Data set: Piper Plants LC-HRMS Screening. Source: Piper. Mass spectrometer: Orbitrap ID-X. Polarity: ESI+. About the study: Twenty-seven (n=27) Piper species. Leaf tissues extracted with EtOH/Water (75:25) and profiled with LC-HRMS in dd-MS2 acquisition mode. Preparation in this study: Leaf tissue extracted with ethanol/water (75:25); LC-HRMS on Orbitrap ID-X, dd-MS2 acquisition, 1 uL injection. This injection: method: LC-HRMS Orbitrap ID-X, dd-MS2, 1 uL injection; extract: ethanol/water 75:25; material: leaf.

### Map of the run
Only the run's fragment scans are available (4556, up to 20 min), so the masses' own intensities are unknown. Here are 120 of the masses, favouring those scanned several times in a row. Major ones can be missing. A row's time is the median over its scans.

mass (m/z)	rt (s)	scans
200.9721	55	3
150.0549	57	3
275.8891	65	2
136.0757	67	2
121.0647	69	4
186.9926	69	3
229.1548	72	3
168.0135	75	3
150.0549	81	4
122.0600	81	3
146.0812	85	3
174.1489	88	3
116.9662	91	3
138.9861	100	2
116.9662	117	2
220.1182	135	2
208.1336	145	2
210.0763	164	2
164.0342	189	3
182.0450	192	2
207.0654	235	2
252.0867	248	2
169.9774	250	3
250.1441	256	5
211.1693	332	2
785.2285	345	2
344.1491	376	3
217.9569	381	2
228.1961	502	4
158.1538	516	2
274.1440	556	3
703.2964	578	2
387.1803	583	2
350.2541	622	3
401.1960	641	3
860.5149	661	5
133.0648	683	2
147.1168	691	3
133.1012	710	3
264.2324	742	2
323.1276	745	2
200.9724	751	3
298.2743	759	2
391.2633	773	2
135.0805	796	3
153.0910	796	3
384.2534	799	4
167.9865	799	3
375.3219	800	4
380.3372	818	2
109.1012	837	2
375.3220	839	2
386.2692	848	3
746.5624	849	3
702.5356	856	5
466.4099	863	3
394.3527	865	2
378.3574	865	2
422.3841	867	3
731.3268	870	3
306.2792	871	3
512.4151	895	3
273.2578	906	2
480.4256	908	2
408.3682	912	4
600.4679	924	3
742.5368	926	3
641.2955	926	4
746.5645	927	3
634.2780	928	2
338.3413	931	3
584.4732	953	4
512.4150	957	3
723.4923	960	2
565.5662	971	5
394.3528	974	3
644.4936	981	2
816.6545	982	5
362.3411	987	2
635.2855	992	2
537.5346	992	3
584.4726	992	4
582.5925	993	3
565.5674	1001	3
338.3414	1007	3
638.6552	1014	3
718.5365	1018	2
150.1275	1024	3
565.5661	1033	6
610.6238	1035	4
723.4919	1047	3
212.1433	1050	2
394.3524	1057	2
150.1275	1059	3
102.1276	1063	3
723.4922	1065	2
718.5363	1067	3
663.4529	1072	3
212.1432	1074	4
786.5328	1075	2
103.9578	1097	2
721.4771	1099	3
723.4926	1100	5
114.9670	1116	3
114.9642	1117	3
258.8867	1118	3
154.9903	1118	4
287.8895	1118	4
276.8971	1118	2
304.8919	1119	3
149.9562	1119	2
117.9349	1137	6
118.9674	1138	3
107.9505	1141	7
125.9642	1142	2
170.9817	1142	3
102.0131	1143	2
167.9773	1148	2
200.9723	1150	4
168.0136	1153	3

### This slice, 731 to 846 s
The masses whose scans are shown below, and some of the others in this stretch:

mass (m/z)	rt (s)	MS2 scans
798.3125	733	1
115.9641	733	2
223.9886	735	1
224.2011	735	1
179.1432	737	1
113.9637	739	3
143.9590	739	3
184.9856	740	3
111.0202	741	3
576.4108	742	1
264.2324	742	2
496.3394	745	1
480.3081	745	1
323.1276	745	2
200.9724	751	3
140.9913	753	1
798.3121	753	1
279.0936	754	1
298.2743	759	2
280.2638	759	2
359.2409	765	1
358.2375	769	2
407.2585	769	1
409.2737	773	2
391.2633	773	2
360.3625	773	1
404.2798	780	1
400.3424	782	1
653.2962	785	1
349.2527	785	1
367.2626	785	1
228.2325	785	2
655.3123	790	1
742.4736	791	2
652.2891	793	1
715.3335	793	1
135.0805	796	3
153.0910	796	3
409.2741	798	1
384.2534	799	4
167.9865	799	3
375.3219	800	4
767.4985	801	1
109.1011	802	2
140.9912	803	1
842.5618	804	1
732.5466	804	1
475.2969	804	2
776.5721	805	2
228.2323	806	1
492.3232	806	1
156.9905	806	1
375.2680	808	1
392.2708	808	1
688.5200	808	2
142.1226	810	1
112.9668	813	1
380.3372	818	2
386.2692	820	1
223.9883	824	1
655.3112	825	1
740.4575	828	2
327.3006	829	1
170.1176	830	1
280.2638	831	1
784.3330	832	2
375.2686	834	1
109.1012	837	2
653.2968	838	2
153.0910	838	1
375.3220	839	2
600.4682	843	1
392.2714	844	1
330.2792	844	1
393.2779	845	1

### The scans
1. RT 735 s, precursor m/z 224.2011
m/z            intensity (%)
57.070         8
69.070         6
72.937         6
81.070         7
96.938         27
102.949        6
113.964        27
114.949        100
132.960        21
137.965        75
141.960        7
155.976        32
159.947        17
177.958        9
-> The ion is C14H26NO+. Much of the strong signal is not assigned to this ion.

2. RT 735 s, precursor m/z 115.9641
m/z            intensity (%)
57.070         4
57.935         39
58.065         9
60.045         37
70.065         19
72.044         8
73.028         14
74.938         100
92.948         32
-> Probably not a sample metabolite as such: nickel adduct ion, NiC2H4NO+. Confidence 0.86.

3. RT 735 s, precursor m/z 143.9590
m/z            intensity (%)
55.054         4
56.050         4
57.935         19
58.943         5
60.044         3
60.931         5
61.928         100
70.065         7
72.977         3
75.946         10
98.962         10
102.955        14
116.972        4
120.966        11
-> Likely inorganic or metal-containing ion. Confidence 0.80.

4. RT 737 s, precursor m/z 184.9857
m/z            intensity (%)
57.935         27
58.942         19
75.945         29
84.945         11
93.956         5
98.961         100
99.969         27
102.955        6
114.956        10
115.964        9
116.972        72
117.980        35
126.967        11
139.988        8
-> Likely inorganic or metal-containing ion. Confidence 0.80.

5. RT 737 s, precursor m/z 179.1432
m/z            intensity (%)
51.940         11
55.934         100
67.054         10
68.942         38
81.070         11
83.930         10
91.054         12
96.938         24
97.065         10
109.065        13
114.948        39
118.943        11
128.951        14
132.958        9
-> Likely formula C12H18O ([M+H]+, ion C12H19O+). Much of the strong signal is not assigned to this ion.

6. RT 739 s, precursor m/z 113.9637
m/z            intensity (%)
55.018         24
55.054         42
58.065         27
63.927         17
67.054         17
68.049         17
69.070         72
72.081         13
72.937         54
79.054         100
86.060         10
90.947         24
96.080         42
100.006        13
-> No formula scored well. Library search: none.

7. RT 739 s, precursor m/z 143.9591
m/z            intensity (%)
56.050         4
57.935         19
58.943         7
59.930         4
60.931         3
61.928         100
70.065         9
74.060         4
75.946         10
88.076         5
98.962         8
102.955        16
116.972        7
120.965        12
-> Likely inorganic or metal-containing ion. Confidence 0.80.

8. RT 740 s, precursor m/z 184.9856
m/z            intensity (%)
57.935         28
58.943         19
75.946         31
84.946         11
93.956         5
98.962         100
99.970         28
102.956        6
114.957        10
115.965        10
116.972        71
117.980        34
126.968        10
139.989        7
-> Likely inorganic or metal-containing ion. Confidence 0.80.

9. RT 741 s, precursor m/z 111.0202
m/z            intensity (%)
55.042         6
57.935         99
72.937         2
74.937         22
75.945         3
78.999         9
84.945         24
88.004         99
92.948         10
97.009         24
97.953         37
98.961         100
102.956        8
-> Likely inorganic or metal-containing ion. Confidence 0.80.

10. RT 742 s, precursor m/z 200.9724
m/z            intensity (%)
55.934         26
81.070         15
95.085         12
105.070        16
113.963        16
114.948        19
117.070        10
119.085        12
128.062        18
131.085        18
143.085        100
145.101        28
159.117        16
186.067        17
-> No formula scored well. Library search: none.

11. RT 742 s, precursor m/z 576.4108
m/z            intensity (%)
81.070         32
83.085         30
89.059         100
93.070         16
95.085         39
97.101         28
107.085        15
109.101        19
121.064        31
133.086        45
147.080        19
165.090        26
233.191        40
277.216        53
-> [M+NH4]+ of C30H54O9; a weak lead is CCCCCCCCc1ccc(OCCOCCOCCOCCOCCOCCOCCOCCO)cc1 or something close to it. Confidence 0.51. Likely class: Benzene and substituted derivatives.
Fragment ions: 81.070 C6H9+; 83.085 C6H11+; 89.059 C4H9O2+; 93.070 C7H9+; 95.085 C7H11+; 97.101 C7H13+; 107.085 C8H11+; 109.101 C8H13+; 121.064 C8H9O+; 133.086 C6H13O3+; 147.080 C10H11O+; 165.090 C10H13O2+; 277.216 C18H29O2+

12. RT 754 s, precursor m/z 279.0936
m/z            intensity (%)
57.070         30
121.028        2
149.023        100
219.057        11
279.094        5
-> The ion is C18H16OP+. Much of the strong signal is not assigned to this ion.

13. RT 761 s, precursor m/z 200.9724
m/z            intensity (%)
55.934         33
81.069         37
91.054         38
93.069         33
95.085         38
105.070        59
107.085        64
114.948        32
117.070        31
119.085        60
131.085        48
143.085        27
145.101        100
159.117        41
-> No formula scored well. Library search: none.

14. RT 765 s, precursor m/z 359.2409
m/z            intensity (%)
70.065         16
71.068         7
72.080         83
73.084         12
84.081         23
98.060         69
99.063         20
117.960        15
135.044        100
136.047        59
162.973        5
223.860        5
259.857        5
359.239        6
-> Likely formula C22H31NO3 ([M+H]+, ion C22H32NO3+). Confidence 0.91. Likely class: Benzodioxoles. What was isolated is the M+1 isotope of that ion.

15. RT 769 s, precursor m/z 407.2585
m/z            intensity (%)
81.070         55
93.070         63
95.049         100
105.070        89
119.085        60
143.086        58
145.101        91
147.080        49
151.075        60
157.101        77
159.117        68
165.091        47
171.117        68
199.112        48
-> Tentative composition C27H35O3+. Confidence 0.84.
Fragment ions: 81.070 C6H9+; 93.070 C7H9+; 95.049 C6H7O+; 105.070 C8H9+; 119.085 C9H11+; 143.086 C11H11+; 145.101 C11H13+; 147.080 C10H11O+; 151.075 C9H11O2+; 157.101 C12H13+; 159.117 C12H15+; 165.091 C10H13O2+; 171.117 C13H15+; 199.112 C14H15O+

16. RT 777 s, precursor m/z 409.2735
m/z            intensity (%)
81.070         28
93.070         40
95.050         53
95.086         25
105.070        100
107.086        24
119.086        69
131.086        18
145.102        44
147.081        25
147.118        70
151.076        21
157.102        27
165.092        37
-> Fragments with one fitting formula: 95.086 C7H11+, 95.050 C6H7O+, 93.070 C7H9+, 81.070 C6H9+. No formula scored well. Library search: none.

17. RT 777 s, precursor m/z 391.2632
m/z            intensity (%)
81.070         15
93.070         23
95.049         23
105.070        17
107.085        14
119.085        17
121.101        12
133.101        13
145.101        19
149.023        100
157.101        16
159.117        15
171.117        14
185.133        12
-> Tentative composition C27H35O2+. This ion alone may not settle the call. Confidence 0.82.
Fragment ions: 81.070 C6H9+; 93.070 C7H9+; 95.049 C6H7O+; 105.070 C8H9+; 107.085 C8H11+; 119.085 C9H11+; 121.101 C9H13+; 133.101 C10H13+; 145.101 C11H13+; 157.101 C12H13+; 159.117 C12H15+; 171.117 C13H15+; 185.133 C14H17+

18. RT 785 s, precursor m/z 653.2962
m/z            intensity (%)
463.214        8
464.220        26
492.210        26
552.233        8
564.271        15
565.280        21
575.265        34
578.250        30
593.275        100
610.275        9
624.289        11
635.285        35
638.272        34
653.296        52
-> Tentative composition C37H41N4O7+. Confidence 0.59.
Fragment ions: 492.210 C27H30N3O6+; 564.271 C31H38N3O7+ (loss of C6H3N); 565.280 C34H37N4O4+ (loss of C3H4O3); 575.265 C35H35N4O4+ (loss of C2H6O3); 578.250 C34H34N4O5+•; 593.275 C35H37N4O5+ (loss of C2H4O2); 635.285 C37H39N4O6+ (loss of H2O); 638.272 C36H38N4O7+•; 653.296 C37H41N4O7+ (precursor)

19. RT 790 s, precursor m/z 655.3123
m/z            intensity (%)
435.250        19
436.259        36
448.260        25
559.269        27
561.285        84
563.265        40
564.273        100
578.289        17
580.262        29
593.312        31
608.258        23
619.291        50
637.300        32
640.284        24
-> Mass differences fit H2O to 637.300, 2 H2O to 619.291. Candidate ion formulas, none certain: C37H46ClF2N2O4+ 0.50. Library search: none.

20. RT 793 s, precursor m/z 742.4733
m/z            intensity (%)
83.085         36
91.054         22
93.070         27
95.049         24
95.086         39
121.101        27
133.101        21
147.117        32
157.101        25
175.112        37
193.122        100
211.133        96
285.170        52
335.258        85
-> Tentative composition C39H68NO12+. Confidence 0.59.
Fragment ions: 83.085 C6H11+; 91.054 C7H7+; 93.070 C7H9+; 95.049 C6H7O+; 95.086 C7H11+; 121.101 C9H13+; 133.101 C10H13+; 147.117 C11H15+; 157.101 C12H13+; 175.112 C12H15O+; 193.122 C12H17O2+; 211.133 C12H19O3+; 285.170 C15H25O5+; 335.258 C21H35O3+

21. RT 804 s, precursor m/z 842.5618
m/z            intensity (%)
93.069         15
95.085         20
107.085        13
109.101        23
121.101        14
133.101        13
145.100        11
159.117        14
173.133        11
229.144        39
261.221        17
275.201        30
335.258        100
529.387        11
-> Fragments with one fitting formula: 173.133 C13H17+, 159.117 C12H15+, 145.100 C11H13+, 133.101 C10H13+, 121.101 C9H13+, 109.101 C8H13+, 107.085 C8H11+, 95.085 C7H11+, 93.069 C7H9+. No formula scored well. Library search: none.

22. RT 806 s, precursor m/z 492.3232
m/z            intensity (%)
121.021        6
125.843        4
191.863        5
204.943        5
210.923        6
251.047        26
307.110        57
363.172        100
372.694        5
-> Likely formula C28H43O4P ([M+NH4]+, ion C28H47NO4P+). Confidence 0.79.
Candidates for C28H43O4P [M+NH4]+, with the chance of each: bis(2,4-ditert-butylphenyl) hydrogen phosphate, CC(C)(C)c1ccc(OP(=O)(O)Oc2ccc(C(C)(C)C)cc2C(C)(C)C)c(C(C)(C)C)c1 44%; something else 56%
Fragment ions: 251.047 C12H12O4P+; 307.110 C16H20O4P+; 363.172 C20H28O4P+

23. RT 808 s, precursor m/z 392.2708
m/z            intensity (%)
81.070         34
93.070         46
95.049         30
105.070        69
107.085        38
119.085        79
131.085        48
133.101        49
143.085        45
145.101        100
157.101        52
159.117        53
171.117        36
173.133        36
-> Fragments with one fitting formula: 173.133 C13H17+, 171.117 C13H15+, 159.117 C12H15+, 157.101 C12H13+, 145.101 C11H13+, 143.085 C11H11+, 133.101 C10H13+, 131.085 C10H11+, 119.085 C9H11+, 107.085 C8H11+, 105.070 C8H9+, 95.049 C6H7O+, 93.070 C7H9+, 81.070 C6H9+. Candidate ion formulas, none certain: C25H34N3O+ 0.11. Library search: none.

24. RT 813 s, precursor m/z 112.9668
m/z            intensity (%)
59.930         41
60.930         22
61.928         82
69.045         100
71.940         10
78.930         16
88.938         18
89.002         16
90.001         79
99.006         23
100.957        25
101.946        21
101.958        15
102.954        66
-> Likely inorganic or metal-containing ion. Confidence 0.80.

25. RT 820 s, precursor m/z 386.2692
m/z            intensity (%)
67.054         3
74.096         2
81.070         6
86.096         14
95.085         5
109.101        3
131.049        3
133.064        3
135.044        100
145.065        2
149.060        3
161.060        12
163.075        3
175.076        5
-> [M+H]+ of C24H35NO3; a weak lead is CC(C)CNC(=O)C=CCCCCCCCCC=Cc1ccc2c(c1)OCO2 or something close to it. Confidence 0.53. Likely class: Benzodioxoles.
Fragment ions: 81.070 C6H9+; 86.096 C5H12N+; 95.085 C7H11+; 135.044 C8H7O2+; 161.060 C10H9O2+; 175.076 C11H11O2+

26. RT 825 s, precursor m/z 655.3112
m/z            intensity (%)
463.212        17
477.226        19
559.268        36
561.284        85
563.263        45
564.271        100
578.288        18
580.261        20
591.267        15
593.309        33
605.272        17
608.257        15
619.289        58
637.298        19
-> Mass differences fit H2O to 637.298, 2 H2O to 619.289. No formula scored well. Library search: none.

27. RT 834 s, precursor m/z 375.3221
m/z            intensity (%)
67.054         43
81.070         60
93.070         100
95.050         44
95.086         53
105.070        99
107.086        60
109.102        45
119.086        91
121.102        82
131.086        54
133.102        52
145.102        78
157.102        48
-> Fragments with one fitting formula: 105.070 C8H9+, 95.086 C7H11+, 95.050 C6H7O+, 93.070 C7H9+, 81.070 C6H9+, 67.054 C5H7+. No formula scored well. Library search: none.

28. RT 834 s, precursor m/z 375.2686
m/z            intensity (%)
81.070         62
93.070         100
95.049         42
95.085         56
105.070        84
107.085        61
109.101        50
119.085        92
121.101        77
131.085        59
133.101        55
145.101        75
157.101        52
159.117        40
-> Tentative composition C27H35O+. Confidence 0.74.
Candidates, with the chance of each: 3-hydroxy-10'-apo-alpha-carotenal, CC(C=CC=O)=CC=CC=C(C)C=CC=C(C)C=CC1C(C)=CC(O)CC1(C)C as [M+H-H2O]+ 13%; CC(C=CC=O)=CC=CC=C(C)C=CC=C(C)C=CC1C(C)=CC=CC1(C)C as [M+H]+ (in silico) 9%; something else 78%
Fragment ions: 81.070 C6H9+; 93.070 C7H9+; 95.049 C6H7O+; 95.085 C7H11+; 105.070 C8H9+; 107.085 C8H11+; 109.101 C8H13+; 119.085 C9H11+; 121.101 C9H13+; 131.085 C10H11+; 133.101 C10H13+; 145.101 C11H13+; 157.101 C12H13+; 159.117 C12H15+

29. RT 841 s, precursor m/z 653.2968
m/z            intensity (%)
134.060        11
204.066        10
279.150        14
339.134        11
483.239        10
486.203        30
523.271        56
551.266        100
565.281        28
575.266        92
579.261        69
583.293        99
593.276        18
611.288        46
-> Likely formula C37H40N4O7 ([M+H]+, ion C37H41N4O7+). This scan alone may not settle the call. Confidence 0.87.
Fragment ions: 134.060 C8H8NO+; 204.066 C11H10NO3+; 339.134 C19H19N2O4+; 565.281 C34H37N4O4+ (loss of C3H4O3)

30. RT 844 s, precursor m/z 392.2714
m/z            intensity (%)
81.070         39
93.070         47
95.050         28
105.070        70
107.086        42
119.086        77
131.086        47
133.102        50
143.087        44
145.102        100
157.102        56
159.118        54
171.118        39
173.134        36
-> Fragments with one fitting formula: 95.050 C6H7O+, 93.070 C7H9+, 81.070 C6H9+. No formula scored well. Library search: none.

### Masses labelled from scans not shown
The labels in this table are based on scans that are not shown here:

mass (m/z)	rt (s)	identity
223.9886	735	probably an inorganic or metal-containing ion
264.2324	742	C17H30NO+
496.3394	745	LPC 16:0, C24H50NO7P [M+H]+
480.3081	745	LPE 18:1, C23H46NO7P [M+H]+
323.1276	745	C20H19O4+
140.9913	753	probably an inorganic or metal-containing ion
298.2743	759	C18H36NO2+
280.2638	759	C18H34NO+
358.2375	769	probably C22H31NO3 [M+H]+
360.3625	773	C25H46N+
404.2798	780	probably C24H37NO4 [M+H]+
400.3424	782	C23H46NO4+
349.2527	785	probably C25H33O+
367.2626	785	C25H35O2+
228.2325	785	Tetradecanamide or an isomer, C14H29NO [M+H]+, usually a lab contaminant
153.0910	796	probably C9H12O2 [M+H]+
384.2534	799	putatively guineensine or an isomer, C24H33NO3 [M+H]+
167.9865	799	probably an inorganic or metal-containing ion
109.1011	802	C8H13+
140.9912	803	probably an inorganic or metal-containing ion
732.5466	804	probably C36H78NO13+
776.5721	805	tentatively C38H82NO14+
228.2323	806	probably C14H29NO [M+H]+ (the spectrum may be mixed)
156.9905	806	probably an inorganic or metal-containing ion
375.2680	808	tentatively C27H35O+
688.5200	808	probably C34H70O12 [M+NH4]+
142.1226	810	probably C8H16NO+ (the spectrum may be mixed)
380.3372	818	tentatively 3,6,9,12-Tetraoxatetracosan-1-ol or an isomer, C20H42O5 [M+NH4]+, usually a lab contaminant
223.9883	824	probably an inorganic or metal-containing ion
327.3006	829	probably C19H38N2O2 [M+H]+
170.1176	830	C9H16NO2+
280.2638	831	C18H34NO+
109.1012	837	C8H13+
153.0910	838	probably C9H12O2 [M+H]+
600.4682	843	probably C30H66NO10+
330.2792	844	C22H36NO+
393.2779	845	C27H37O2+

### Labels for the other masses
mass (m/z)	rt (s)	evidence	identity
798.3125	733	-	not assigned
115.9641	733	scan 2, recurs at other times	probably a nickel adduct ion (perhaps background, or a peak's tail)
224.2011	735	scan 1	probably C14H26NO+ (the spectrum may be mixed)
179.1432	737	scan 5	probably C12H18O [M+H]+ (the spectrum may be mixed)
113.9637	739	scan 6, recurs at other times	not assigned (perhaps background, or a peak's tail)
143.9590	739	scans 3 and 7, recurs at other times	probably an inorganic or metal-containing ion (perhaps background, or a peak's tail)
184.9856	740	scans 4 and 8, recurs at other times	probably an inorganic or metal-containing ion (perhaps background, or a peak's tail)
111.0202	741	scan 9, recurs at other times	probably an inorganic or metal-containing ion (perhaps background, or a peak's tail)
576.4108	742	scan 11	tentatively CCCCCCCCc1ccc(OCCOCCOCCOCCOCCOCCOCCOCCO)cc1 or an isomer, C30H54O9 [M+NH4]+, usually a lab contaminant
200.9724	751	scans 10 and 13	not assigned
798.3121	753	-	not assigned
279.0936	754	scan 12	probably C18H16OP+ (the spectrum may be mixed)
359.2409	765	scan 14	perhaps an isotope peak of C22H32NO3+
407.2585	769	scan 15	tentatively C27H35O3+
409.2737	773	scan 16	not assigned
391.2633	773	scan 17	tentatively C27H35O2+
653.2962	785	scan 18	tentatively C37H41N4O7+
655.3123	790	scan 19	not assigned
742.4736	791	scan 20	tentatively C39H68NO12+
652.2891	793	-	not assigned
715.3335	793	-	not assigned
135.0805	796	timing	probably [M+H-H2O]+ of the molecule that gives 153.0910 (C9H12O2)
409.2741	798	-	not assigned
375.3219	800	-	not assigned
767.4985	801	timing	probably [2M+H]+ of the molecule that gives 384.2534 (putatively guineensine or an isomer)
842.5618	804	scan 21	not assigned
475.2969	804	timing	probably [M+H]+ of the molecule that gives 492.3232 (C28H43O4P)
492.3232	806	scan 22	probably C28H43O4P [M+NH4]+
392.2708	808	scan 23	not assigned
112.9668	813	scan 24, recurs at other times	probably an inorganic or metal-containing ion (perhaps background, or a peak's tail)
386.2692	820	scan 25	tentatively CC(C)CNC(=O)C=CCCCCCCCCC=Cc1ccc2c(c1)OCO2 or an isomer, C24H35NO3 [M+H]+
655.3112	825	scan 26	not assigned
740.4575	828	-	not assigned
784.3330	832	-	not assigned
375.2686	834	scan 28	tentatively C27H35O+
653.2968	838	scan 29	probably C37H40N4O7 [M+H]+
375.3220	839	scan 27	not assigned
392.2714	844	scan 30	not assigned

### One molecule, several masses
- At 796 s, 2 masses probably come from one molecule, C9H12O2: 153.0910 [M+H]+ and 135.0805 [M+H-H2O]+.
- At 799 s, 2 masses probably come from one molecule, putatively guineensine or an isomer (C24H33NO3): 384.2534 [M+H]+ and 767.4985 [2M+H]+.
- At 806 s, 2 masses probably come from one molecule, C28H43O4P: 492.3232 [M+NH4]+ and 475.2969 [M+H]+.